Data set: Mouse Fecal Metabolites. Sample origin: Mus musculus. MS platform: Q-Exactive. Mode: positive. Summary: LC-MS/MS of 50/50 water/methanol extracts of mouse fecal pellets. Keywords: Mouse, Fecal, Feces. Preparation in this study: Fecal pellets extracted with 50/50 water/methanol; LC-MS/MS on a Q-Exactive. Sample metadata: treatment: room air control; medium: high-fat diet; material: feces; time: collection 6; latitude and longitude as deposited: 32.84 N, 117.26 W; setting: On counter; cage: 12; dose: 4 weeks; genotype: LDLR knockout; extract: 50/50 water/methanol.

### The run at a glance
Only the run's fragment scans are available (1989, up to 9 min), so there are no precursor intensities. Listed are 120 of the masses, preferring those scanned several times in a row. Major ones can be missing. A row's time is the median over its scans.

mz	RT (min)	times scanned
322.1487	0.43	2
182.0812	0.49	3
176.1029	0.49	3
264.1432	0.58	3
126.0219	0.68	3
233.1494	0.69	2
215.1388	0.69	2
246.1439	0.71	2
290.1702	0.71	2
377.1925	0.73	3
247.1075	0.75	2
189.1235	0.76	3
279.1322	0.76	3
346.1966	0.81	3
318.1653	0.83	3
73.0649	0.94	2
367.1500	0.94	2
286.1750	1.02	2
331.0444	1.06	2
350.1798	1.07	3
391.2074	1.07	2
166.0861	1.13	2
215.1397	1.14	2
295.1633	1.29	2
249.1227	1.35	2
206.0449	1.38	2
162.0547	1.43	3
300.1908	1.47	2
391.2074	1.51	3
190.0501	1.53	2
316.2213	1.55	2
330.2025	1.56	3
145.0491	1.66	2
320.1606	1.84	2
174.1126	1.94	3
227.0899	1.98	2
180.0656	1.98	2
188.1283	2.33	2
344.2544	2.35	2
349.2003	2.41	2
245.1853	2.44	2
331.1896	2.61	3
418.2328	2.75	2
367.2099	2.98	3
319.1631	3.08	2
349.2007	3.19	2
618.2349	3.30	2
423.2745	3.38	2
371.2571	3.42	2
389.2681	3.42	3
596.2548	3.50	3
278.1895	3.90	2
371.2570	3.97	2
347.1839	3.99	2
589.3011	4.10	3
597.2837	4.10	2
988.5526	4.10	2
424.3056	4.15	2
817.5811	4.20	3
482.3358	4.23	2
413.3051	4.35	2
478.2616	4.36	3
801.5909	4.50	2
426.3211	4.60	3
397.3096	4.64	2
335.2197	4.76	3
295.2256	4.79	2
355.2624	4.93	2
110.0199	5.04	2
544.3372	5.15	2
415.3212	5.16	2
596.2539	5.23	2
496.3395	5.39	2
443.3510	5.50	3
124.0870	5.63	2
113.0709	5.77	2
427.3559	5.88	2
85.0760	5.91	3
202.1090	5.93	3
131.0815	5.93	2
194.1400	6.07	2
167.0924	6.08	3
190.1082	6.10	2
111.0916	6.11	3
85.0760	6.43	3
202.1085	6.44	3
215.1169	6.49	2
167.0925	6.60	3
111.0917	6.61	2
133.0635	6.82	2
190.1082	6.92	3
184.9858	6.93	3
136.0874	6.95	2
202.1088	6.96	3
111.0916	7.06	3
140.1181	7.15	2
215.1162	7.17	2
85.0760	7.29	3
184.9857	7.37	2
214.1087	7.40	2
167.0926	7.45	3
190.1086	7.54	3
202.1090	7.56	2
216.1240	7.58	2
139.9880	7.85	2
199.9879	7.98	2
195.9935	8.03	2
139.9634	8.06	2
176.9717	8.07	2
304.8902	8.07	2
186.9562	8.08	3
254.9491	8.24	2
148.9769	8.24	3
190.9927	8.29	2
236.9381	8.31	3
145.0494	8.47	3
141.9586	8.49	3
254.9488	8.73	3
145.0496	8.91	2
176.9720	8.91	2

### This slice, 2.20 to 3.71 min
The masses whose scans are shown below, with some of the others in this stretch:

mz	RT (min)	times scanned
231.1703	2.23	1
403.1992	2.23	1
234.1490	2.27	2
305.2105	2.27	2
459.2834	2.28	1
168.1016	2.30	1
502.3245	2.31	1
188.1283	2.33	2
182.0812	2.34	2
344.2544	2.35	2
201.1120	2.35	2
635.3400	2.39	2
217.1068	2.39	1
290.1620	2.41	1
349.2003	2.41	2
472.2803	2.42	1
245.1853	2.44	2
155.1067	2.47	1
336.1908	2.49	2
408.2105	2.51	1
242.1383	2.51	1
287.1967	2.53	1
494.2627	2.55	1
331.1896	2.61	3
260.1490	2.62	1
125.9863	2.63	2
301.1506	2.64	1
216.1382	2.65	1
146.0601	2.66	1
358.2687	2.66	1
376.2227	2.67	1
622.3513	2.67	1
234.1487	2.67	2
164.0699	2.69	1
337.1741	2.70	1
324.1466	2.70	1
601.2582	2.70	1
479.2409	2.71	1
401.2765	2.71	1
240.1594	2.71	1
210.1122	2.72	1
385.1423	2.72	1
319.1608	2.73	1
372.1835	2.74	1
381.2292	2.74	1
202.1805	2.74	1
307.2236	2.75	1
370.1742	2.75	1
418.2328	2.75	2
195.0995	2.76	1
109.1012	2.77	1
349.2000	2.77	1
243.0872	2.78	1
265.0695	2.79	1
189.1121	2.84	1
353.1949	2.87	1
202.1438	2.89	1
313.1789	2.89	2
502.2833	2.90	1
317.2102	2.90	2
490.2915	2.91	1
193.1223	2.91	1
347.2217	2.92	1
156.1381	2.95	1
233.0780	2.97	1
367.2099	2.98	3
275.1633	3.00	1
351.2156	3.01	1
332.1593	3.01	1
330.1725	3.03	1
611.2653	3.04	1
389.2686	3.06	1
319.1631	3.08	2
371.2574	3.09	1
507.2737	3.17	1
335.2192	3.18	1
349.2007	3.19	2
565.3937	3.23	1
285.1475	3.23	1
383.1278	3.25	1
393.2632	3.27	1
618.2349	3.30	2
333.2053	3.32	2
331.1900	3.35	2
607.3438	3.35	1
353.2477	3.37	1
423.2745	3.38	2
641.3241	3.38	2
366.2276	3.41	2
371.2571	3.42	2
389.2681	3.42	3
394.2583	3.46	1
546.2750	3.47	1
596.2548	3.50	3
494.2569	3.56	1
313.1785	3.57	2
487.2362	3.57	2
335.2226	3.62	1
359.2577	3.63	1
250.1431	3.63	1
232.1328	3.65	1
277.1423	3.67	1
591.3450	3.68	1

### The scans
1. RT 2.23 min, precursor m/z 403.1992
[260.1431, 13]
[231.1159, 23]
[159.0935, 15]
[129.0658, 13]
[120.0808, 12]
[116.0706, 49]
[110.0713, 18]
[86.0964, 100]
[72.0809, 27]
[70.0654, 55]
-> Tentative composition C20H27N4O5+. Estimated probability 0.70.
Assigned peaks: 70.0654 = C4H8N+ | 72.0809 = C4H10N+ | 86.0964 = C5H12N+ | 110.0713 = C5H8N3+ | 116.0706 = C5H10NO2+ | 120.0808 = C8H10N+ | 129.0658 = C5H9N2O2+ | 231.1159 = C18H15+ | 260.1431 = C19H18N+

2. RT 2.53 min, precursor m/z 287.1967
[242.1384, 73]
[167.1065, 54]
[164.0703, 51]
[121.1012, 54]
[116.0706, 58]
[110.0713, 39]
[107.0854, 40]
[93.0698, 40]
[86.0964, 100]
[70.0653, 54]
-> Precursor loses C2H7N to 242.1384. Ranked ion formulas (unconfirmed): C14H27N2O4+ 0.85. The first would be C14H26N2O4 as [M+H]+. Assuming C14H27N2O4+: fragments: 242.1384 C12H20NO4+, 167.1065 C10H15O2+, 121.1012 C9H13+, 116.0706 C5H10NO2+, 107.0854 C8H11+, 93.0698 C7H9+, 86.0964 C5H12N+, 70.0653 C4H8N+.

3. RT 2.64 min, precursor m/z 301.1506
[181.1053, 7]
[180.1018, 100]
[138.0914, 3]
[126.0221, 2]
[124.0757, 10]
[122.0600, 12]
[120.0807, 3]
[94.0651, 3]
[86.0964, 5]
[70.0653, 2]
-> Tentative composition C15H22N2NaO3+. This spectrum alone may not be enough to confirm it. Estimated probability 0.67.
Chance of each structure for C15H22N2O3 [M+Na]+: H-Leu-Phe-OH, CC(C)CC(N)C(=O)NC(Cc1ccccc1)C(=O)O (4%) | H-Ile-Phe, CCC(C)C(N)C(=O)NC(Cc1ccccc1)C(=O)O (3%) | Phenylalanylisoleucine, CCC(C)C(NC(=O)C(N)Cc1ccccc1)C(=O)O (3%) | something else (90%)
Assigned peaks: 86.0964 = C5H12N+ | 122.0600 = C7H8NO+ | 124.0757 = C7H10NO+ | 180.1018 = C10H14NO2+

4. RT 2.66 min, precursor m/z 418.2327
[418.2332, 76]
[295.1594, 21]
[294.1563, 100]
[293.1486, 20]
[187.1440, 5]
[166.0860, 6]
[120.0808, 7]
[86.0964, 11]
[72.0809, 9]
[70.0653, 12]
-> Low-mass fragments fit 120.0808 C8H10N+, 86.0964 C5H12N+, 72.0809 C4H10N+, 70.0653 C4H8N+. Ranked ion formulas (unconfirmed): C22H32N3O5+ 0.13.

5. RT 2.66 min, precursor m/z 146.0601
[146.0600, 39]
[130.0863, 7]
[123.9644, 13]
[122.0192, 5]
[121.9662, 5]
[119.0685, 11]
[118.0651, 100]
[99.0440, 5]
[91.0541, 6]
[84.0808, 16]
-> The ion is C9H8NO+. This scan alone may not settle the call. Estimated probability 0.98.
Assigned peaks: 91.0541 = C7H7+ (C2HNO lost) | 118.0651 = C8H8N+ (CO lost) | 146.0600 = C9H8NO+ precursor

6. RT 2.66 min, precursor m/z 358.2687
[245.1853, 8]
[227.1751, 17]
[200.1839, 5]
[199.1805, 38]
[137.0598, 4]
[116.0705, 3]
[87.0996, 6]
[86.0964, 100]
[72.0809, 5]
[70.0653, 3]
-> Likely formula C18H35N3O4 ([M+H]+, ion C18H36N3O4+). Estimated probability 0.98.
Chance of each structure for C18H35N3O4 [M+H]+: Leu-leu-leu, CC(C)CC(N)C(=O)NC(CC(C)C)C(=O)NC(CC(C)C)C(=O)O (15%) | Ile-Ile-Ile, CCC(C)C(N)C(=O)NC(C(=O)NC(C(=O)O)C(C)CC)C(C)CC (4%) | something else (81%)
Assigned peaks: 72.0809 = C4H10N+ | 86.0964 = C5H12N+ | 199.1805 = C11H23N2O+ | 227.1751 = C12H23N2O2+ | 245.1853 = C12H25N2O3+

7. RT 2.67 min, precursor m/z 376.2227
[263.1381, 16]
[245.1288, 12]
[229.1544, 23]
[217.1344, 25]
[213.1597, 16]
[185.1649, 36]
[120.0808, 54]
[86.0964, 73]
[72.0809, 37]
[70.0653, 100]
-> Likely formula C20H29N3O4 ([M+H]+, ion C20H30N3O4+). Estimated probability 0.71.
Assigned peaks: 70.0653 = C4H8N+ | 72.0809 = C4H10N+ | 86.0964 = C5H12N+ | 120.0808 = C8H10N+ | 185.1649 = C10H21N2O+ | 213.1597 = C11H21N2O2+ | 217.1344 = C13H17N2O+ | 229.1544 = C11H21N2O3+ | 245.1288 = C14H17N2O2+ | 263.1381 = C14H19N2O3+

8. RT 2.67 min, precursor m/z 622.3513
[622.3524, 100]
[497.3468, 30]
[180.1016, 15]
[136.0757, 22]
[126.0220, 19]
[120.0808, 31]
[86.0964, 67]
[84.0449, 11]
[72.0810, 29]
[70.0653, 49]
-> Low-mass fragments fit 120.0808 C8H10N+, 86.0964 C5H12N+, 84.0449 C4H6NO+, 72.0810 C4H10N+, 70.0653 C4H8N+.

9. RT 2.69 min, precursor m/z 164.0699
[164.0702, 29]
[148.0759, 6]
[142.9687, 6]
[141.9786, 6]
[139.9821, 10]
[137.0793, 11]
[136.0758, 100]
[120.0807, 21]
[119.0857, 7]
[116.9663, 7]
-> Tentatively Tyrosine, NC(Cc1ccc(O)cc1)C(=O)O or a related isomer (C9H11NO3, [M+H-H2O]+). Estimated probability 0.57.
Chance of each structure for C9H11NO3 [M+H-H2O]+: Tyrosine, NC(Cc1ccc(O)cc1)C(=O)O (7%) | 3-Hydroxyphenylalanine, NC(Cc1cccc(O)c1)C(=O)O (3%) | something else (90%)
Assigned peaks: 120.0807 = C8H10N+ (CO2 lost) | 136.0758 = C8H10NO+ (CO lost) | 164.0702 = C9H10NO2+ precursor

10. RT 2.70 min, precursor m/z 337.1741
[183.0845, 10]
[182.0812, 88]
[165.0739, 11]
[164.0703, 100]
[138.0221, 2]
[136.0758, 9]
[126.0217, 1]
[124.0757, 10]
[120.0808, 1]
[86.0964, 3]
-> Likely formula C17H24N2O5 ([M+H]+, ion C17H25N2O5+). This scan alone may not settle the call. Estimated probability 0.79.
Assigned peaks: 124.0757 = C7H10NO+ | 136.0758 = C8H10NO+ | 164.0703 = C9H10NO2+ | 182.0812 = C9H12NO3+

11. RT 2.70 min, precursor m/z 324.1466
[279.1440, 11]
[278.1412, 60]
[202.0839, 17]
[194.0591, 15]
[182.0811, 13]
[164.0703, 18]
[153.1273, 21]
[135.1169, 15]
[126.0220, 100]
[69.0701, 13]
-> Likely formula C13H25NO6S ([M+H]+, ion C13H26NO6S+). Estimated probability 0.83.
Chance of each structure for C13H25NO6S [M+H]+: O=C(O)CCCCCCCCCC(=O)NCCS(=O)(=O)O (in silico) (14%) | something else (86%)
Assigned peaks: 69.0701 = C5H9+ | 126.0220 = C2H8NO3S+ | 135.1169 = C10H15+ | 153.1273 = C10H17O+ | 164.0703 = C9H10NO2+ | 278.1412 = C12H24NO4S+ (CH2O2 lost)

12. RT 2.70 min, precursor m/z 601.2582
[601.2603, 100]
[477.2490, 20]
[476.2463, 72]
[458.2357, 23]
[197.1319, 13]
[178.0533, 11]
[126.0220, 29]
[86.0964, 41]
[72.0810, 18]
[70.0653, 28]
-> Low-mass fragments fit 86.0964 C5H12N+, 72.0810 C4H10N+, 70.0653 C4H8N+.

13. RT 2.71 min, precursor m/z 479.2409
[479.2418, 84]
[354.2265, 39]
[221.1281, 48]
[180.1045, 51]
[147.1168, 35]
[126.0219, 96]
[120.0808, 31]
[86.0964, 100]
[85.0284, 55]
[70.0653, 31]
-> Low-mass fragments fit 147.1168 C11H15+, 120.0808 C8H10N+, 86.0964 C5H12N+, 85.0284 C4H5O2+, 70.0653 C4H8N+.

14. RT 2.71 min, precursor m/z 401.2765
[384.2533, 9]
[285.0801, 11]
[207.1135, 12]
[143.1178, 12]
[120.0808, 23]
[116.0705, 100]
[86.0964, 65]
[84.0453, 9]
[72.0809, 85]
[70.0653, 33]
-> Likely formula C19H36N4O5 ([M+H]+, ion C19H37N4O5+). Estimated probability 0.88. Likely class: Polypeptides. This scan alone may not settle the call.
Assigned peaks: 70.0653 = C4H8N+ | 72.0809 = C4H10N+ | 84.0453 = C4H6NO+ | 86.0964 = C5H12N+ | 116.0705 = C5H10NO2+ | 120.0808 = C8H10N+ | 143.1178 = C7H15N2O+ | 207.1135 = C11H15N2O2+

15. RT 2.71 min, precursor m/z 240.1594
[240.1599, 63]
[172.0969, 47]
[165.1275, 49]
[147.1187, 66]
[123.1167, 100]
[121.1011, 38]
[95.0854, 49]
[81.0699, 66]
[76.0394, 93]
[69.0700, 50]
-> Likely formula C13H21NO3 ([M+H]+, ion C13H22NO3+). Estimated probability 0.72. Likely class: Carboxylic acids and derivatives.
Chance of each structure for C13H21NO3 [M+H]+: CC(C)=CCCC(C)=CCC(=O)NCC(=O)O (in silico) (10%) | C=C(C)C(CC=C(C)C)CC(=O)NCC(=O)O (in silico) (4%) | something else (86%)
Assigned peaks: 69.0700 = C5H9+ | 76.0394 = C2H6NO2+ | 81.0699 = C6H9+ | 95.0854 = C7H11+ | 121.1011 = C9H13+ | 123.1167 = C9H15+ | 165.1275 = C11H17O+ (C2H5NO2 lost) | 172.0969 = C8H14NO3+ (C5H8 lost) | 240.1599 = C13H22NO3+ precursor

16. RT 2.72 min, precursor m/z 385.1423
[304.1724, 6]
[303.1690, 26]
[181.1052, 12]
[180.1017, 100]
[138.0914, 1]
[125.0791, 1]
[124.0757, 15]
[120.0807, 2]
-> Ranked ion formulas (unconfirmed): C17H25N2O6S+ 0.20.

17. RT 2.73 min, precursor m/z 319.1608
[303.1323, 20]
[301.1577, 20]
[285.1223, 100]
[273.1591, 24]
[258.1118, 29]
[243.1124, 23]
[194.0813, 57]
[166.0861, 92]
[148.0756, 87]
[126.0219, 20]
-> Unknown.

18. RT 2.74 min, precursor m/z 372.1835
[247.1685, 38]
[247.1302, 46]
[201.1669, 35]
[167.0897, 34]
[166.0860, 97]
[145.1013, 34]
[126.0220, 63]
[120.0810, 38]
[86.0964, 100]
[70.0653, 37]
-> Tentative composition C18H30NO5S+. This scan alone may not settle the call. Estimated probability 0.73.
Assigned peaks: 70.0653 = C4H8N+ | 86.0964 = C5H12N+ | 120.0810 = C8H10N+ | 126.0220 = C2H8NO3S+ | 145.1013 = C11H13+ | 166.0860 = C9H12NO2+ | 201.1669 = C12H25S+ | 247.1685 = C16H23O2+

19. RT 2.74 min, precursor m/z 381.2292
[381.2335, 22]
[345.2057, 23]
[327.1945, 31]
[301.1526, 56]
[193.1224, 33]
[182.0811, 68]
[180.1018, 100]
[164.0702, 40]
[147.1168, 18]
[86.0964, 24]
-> Low-mass fragments fit 147.1168 C11H15+, 86.0964 C5H12N+.

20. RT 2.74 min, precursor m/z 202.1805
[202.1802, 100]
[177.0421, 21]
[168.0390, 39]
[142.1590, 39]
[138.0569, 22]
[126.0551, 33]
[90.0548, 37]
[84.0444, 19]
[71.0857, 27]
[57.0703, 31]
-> Likely formula C11H23NO2 ([M+H]+, ion C11H24NO2+). Estimated probability 0.82.
Assigned peaks: 57.0703 = C4H9+ | 71.0857 = C5H11+ | 84.0444 = C4H6NO+ | 90.0548 = C3H8NO2+ | 142.1590 = C9H20N+ (C2H4O2 lost) | 202.1802 = C11H24NO2+ precursor

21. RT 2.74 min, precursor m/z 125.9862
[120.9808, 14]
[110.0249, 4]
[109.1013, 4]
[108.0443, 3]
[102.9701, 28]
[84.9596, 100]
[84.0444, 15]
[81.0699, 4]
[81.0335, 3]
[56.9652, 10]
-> Likely calcium adduct ion: CaC3H4NO2+. Estimated probability 0.65.

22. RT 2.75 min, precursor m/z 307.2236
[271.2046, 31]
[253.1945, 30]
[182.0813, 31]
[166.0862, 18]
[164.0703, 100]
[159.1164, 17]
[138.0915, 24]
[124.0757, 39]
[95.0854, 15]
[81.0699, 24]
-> Precursor loses 2 H2O to 271.2046. Low-mass fragments fit 95.0854 C7H11+, 81.0699 C6H9+.

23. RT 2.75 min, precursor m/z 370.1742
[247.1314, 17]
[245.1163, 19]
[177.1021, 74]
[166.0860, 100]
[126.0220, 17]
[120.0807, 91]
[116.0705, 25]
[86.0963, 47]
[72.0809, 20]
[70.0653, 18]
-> Tentatively Gly-Phe-Phe, NCC(=O)NC(Cc1ccccc1)C(=O)NC(Cc1ccccc1)C(=O)O or a related isomer (C20H23N3O4, [M+H]+). Estimated probability 0.64. Likely class: Carboxylic acids and derivatives.
Assigned peaks: 70.0653 = C4H8N+ | 72.0809 = C4H10N+ | 86.0963 = C5H12N+ | 116.0705 = C5H10NO2+ | 120.0807 = C8H10N+ | 166.0860 = C9H12NO2+ | 177.1021 = C10H13N2O+ | 245.1163 = C15H17O3+

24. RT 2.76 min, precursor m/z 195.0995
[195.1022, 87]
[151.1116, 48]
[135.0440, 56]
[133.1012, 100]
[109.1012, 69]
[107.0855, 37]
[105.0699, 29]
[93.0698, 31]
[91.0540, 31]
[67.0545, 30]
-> Low-mass fragments fit 109.1012 C8H13+, 91.0540 C7H7+, 67.0545 C5H7+.

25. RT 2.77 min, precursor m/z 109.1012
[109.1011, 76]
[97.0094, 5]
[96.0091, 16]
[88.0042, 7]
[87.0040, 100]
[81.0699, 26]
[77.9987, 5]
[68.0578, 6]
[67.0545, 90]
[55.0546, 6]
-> The ion is C8H13+. Estimated probability 1.00.
Assigned peaks: 55.0546 = C4H7+ (C4H6 lost) | 67.0545 = C5H7+ (C3H6 lost) | 81.0699 = C6H9+ (C2H4 lost) | 109.1011 = C8H13+ precursor

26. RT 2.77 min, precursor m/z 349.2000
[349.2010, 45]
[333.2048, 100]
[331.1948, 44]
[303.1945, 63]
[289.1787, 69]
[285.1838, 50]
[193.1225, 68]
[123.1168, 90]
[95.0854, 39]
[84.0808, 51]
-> Precursor loses CH2O2 to 303.1945, C2H4O2 to 289.1787, CH2O2 + H2O to 285.1838. Low-mass fragments fit 123.1168 C9H15+, 95.0854 C7H11+, 84.0808 C5H10N+.

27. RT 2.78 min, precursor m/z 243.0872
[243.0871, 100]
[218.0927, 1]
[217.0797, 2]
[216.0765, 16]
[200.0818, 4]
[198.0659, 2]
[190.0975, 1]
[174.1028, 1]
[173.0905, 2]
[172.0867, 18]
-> Neutral formula C12H10N4O2 ([M+H]+); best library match lumichrome, SMILES Cc1cc2nc3[nH]c(=O)[nH]c(=O)c3nc2cc1C. Compound class: Organoheterocyclic compounds > Pteridines and derivatives.
Assigned peaks: 172.0867 = C10H10N3+ (C2HNO2 lost) | 198.0659 = C11H8N3O+ (CH3NO lost) | 200.0818 = C11H10N3O+ (HNCO lost) | 216.0765 = C11H10N3O2+ (HCN lost) | 243.0871 = C12H11N4O2+ precursor

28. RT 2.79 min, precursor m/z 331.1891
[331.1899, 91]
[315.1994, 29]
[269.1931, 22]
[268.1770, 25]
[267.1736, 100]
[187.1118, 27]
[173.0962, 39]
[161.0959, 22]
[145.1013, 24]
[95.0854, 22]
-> Precursor loses CH2O2 + H2O to 267.1736. Low-mass fragments fit 145.1013 C11H13+, 95.0854 C7H11+.

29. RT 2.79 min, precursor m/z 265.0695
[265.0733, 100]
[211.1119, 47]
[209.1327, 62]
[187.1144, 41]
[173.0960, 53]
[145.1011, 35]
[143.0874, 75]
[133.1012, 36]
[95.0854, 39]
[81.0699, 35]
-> Comes out with scan 27, and together they fit one molecule, C12H10N4O2, as [M+H]+ there and [M+Na]+ here. Going by this scan only: Low-mass fragments fit 95.0854 C7H11+, 81.0699 C6H9+.

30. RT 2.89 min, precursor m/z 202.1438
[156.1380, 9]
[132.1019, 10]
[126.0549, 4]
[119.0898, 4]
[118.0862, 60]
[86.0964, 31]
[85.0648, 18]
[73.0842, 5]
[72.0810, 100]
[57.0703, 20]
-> Likely formula C10H19NO3 ([M+H]+, ion C10H20NO3+). Estimated probability 0.97. Likely class: Carboxylic acids and derivatives.
Assigned peaks: 57.0703 = C4H9+ | 72.0810 = C4H10N+ | 85.0648 = C5H9O+ | 86.0964 = C5H12N+ | 118.0862 = C5H12NO2+ (C5H8O lost) | 132.1019 = C6H14NO2+ (C4H6O lost) | 156.1380 = C9H18NO+ (CH2O2 lost)

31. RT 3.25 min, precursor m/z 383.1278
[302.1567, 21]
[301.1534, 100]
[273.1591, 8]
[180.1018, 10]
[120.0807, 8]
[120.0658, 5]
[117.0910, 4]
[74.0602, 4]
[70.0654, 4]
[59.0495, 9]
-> Low-mass fragments fit 120.0807 C8H10N+, 59.0495 C3H7O+.

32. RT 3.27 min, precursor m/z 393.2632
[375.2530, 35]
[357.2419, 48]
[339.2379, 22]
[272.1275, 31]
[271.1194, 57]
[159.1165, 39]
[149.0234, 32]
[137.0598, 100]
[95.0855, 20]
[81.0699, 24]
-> Precursor loses H2O to 375.2530, 2 H2O to 357.2419. Low-mass fragments fit 159.1165 C12H15+, 95.0855 C7H11+, 81.0699 C6H9+.

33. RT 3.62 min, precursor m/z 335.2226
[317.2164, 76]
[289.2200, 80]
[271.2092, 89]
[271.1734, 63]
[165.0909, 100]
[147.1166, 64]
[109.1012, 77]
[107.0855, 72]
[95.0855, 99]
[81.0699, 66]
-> Likely formula C20H30O4 ([M+H]+, ion C20H31O4+). Estimated probability 0.91.
Chance of each structure for C20H30O4 [M+H]+: Agathic acid, C=C1CCC2C(C)(C(=O)O)CCCC2(C)C1CCC(C)=CC(=O)O (17%) | C=CC1(C)CC(O)C2(CCC3C(C)(C(=O)O)CCCC3(C)C2=O)C1 (11%) | CC1(C(=O)O)CCCC2(C)C3CCC4CC3(CCC12)CC4C(=O)O (7%) | something else (65%)
Assigned peaks: 81.0699 = C6H9+ | 95.0855 = C7H11+ | 107.0855 = C8H11+ | 109.1012 = C8H13+ | 147.1166 = C11H15+ | 165.0909 = C10H13O2+

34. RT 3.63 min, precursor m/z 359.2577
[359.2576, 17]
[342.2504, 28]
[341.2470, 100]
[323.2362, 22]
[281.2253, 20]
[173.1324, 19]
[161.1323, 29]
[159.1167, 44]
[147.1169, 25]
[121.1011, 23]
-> The ion is C23H35O3+. Estimated probability 1.00. Likely class: Steroids and steroid derivatives.
Assigned peaks: 121.1011 = C9H13+ | 147.1169 = C11H15+ | 159.1167 = C12H15+ | 161.1323 = C12H17+ | 173.1324 = C13H17+ | 281.2253 = C21H29+ (C2H6O3 lost) | 323.2362 = C23H31O+ (2 H2O lost) | 341.2470 = C23H33O2+ (H2O lost) | 359.2576 = C23H35O3+ precursor

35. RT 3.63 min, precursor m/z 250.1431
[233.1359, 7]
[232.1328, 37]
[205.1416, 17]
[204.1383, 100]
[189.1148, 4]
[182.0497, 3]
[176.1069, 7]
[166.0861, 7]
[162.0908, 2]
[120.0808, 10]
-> The ion is C14H20NO3+. Estimated probability 1.00.
Assigned peaks: 120.0808 = C8H10N+ | 166.0861 = C9H12NO2+ (C5H8O lost) | 176.1069 = C11H14NO+ (C3H6O2 lost) | 204.1383 = C13H18NO+ (CH2O2 lost) | 232.1328 = C14H18NO2+ (H2O lost)

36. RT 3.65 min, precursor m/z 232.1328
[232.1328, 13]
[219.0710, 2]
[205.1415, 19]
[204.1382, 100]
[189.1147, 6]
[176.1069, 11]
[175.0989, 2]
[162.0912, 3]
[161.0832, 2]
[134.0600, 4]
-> The ion is C14H18NO2+. Estimated probability 1.00.
Assigned peaks: 176.1069 = C11H14NO+ (C3H4O lost) | 204.1382 = C13H18NO+ (CO lost) | 232.1328 = C14H18NO2+ precursor

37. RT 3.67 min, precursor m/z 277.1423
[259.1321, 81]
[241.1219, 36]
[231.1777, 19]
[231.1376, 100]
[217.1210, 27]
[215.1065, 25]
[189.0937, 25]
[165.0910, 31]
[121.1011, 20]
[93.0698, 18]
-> The ion is C16H21O4+. Estimated probability 0.99.
Chance of each structure: CC1=C(C)C(=O)C(CCC2(C)CCC(=O)O2)=C(C)C1=O as [M+H]+ (11%) | CC(=CCC1=C(C)C(=O)C(C)=C(C)C1=O)CCC(=O)O as [M+H]+ (7%) | Tocopheronic acid, CC1=C(C)C(=O)C(CCC(C)(O)CCC(=O)O)=C(C)C1=O as [M+H-H2O]+ (6%) | something else (76%)
Assigned peaks: 93.0698 = C7H9+ | 121.1011 = C9H13+ | 165.0910 = C10H13O2+ | 215.1065 = C14H15O2+ (C2H6O2 lost) | 217.1210 = C14H17O2+ (C2H4O2 lost) | 231.1376 = C15H19O2+ (CH2O2 lost) | 241.1219 = C16H17O2+ (2 H2O lost) | 259.1321 = C16H19O3+ (H2O lost)

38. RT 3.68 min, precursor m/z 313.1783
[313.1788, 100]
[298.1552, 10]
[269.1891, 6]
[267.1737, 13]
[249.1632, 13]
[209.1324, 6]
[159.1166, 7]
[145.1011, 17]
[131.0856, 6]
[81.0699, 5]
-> The ion is C20H25O3+. Estimated probability 1.00.
Assigned peaks: 81.0699 = C6H9+ | 131.0856 = C10H11+ | 145.1011 = C11H13+ | 159.1166 = C12H15+ | 209.1324 = C16H17+ | 249.1632 = C19H21+ (CH2O2 + H2O lost) | 267.1737 = C19H23O+ (CH2O2 lost) | 269.1891 = C19H25O+ (CO2 lost) | 313.1788 = C20H25O3+ precursor

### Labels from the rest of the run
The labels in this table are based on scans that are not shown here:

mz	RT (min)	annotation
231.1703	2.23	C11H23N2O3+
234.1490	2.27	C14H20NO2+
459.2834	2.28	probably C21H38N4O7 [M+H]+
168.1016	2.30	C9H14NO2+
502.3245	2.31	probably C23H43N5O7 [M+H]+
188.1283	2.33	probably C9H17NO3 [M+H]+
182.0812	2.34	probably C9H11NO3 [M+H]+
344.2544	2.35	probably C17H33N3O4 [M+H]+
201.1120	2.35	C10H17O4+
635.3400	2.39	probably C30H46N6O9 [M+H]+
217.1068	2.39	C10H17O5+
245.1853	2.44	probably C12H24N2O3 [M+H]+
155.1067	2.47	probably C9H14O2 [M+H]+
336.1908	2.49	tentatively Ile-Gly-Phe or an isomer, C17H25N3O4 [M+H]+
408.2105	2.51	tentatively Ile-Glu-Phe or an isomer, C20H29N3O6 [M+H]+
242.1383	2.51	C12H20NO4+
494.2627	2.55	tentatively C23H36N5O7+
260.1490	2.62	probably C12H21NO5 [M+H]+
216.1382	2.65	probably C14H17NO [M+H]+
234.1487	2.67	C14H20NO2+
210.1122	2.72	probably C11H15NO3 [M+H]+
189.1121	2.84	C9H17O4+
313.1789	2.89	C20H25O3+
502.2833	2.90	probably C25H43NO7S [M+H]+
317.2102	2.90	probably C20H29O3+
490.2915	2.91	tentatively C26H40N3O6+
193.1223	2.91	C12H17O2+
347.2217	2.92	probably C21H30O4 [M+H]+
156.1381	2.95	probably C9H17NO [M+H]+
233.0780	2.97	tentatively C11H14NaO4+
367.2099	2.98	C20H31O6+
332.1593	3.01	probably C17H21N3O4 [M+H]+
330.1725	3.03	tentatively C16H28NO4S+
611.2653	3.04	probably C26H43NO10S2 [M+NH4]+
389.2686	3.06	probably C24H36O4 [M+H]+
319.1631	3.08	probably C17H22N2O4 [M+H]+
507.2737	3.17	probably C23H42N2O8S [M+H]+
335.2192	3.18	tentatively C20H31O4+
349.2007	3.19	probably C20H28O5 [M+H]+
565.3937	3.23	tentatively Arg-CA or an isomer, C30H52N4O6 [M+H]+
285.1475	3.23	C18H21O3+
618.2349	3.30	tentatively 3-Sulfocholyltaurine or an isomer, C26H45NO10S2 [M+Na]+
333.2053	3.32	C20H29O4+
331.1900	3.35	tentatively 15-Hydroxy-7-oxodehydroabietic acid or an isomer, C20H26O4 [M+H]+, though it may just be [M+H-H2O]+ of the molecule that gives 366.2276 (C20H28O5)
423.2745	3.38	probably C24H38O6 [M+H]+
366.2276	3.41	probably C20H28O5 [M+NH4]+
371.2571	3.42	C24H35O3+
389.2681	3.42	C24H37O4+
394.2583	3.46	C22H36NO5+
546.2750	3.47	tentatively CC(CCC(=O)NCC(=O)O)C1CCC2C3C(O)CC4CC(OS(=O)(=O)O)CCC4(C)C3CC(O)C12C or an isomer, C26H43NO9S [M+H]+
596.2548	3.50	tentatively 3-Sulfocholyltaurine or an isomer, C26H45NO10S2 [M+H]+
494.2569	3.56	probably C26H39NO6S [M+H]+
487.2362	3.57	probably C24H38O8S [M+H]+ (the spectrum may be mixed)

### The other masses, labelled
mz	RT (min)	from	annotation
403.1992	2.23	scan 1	tentatively C20H27N4O5+
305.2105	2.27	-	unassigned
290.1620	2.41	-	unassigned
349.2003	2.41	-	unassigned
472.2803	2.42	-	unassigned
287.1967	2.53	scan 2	unassigned
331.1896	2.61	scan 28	unassigned
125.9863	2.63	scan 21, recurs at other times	probably a calcium adduct ion (perhaps background, or a peak's tail)
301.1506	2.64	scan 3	tentatively C15H22N2NaO3+
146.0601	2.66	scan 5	probably C9H8NO+
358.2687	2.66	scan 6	probably C18H35N3O4 [M+H]+
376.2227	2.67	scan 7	probably C20H29N3O4 [M+H]+
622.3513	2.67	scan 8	unassigned
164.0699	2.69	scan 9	tentatively Tyrosine or an isomer, C9H11NO3 [M+H-H2O]+
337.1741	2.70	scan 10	probably C17H24N2O5 [M+H]+
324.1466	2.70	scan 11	probably C13H25NO6S [M+H]+
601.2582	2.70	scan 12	unassigned
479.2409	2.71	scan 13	unassigned
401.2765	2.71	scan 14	probably C19H36N4O5 [M+H]+
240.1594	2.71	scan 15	probably C13H21NO3 [M+H]+
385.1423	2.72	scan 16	unassigned
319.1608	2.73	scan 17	unassigned
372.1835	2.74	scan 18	tentatively C18H30NO5S+
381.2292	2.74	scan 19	unassigned
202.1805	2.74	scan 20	probably C11H23NO2 [M+H]+
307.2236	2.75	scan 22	unassigned
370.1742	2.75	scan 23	tentatively Gly-Phe-Phe or an isomer, C20H23N3O4 [M+H]+
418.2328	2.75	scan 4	unassigned
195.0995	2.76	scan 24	unassigned
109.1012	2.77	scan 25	C8H13+
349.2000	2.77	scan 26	unassigned
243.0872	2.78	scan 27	putatively lumichrome, C12H10N4O2 [M+H]+
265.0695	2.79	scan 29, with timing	probably [M+Na]+ of the molecule that gives 243.0872 (putatively lumichrome)
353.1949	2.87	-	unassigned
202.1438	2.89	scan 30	probably C10H19NO3 [M+H]+
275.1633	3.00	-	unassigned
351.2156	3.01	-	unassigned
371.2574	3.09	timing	probably [M+H-H2O]+ of the molecule that gives 389.2686 (C24H36O4)
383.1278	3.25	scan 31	unassigned
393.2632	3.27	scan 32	unassigned
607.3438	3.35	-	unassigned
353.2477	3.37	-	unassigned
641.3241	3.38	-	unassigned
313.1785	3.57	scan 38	C20H25O3+
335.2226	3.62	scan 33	probably C20H30O4 [M+H]+
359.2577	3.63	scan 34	C23H35O3+
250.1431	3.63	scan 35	C14H20NO3+
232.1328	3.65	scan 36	C14H18NO2+
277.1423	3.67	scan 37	C16H21O4+
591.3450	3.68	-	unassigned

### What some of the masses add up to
- At 2.78 min, 2 masses probably come from one molecule, putatively lumichrome (C12H10N4O2): 243.0872 [M+H]+ and 265.0695 [M+Na]+.
- At 3.06 min, 2 masses probably come from one molecule, C24H36O4: 389.2686 [M+H]+ and 371.2574 [M+H-H2O]+.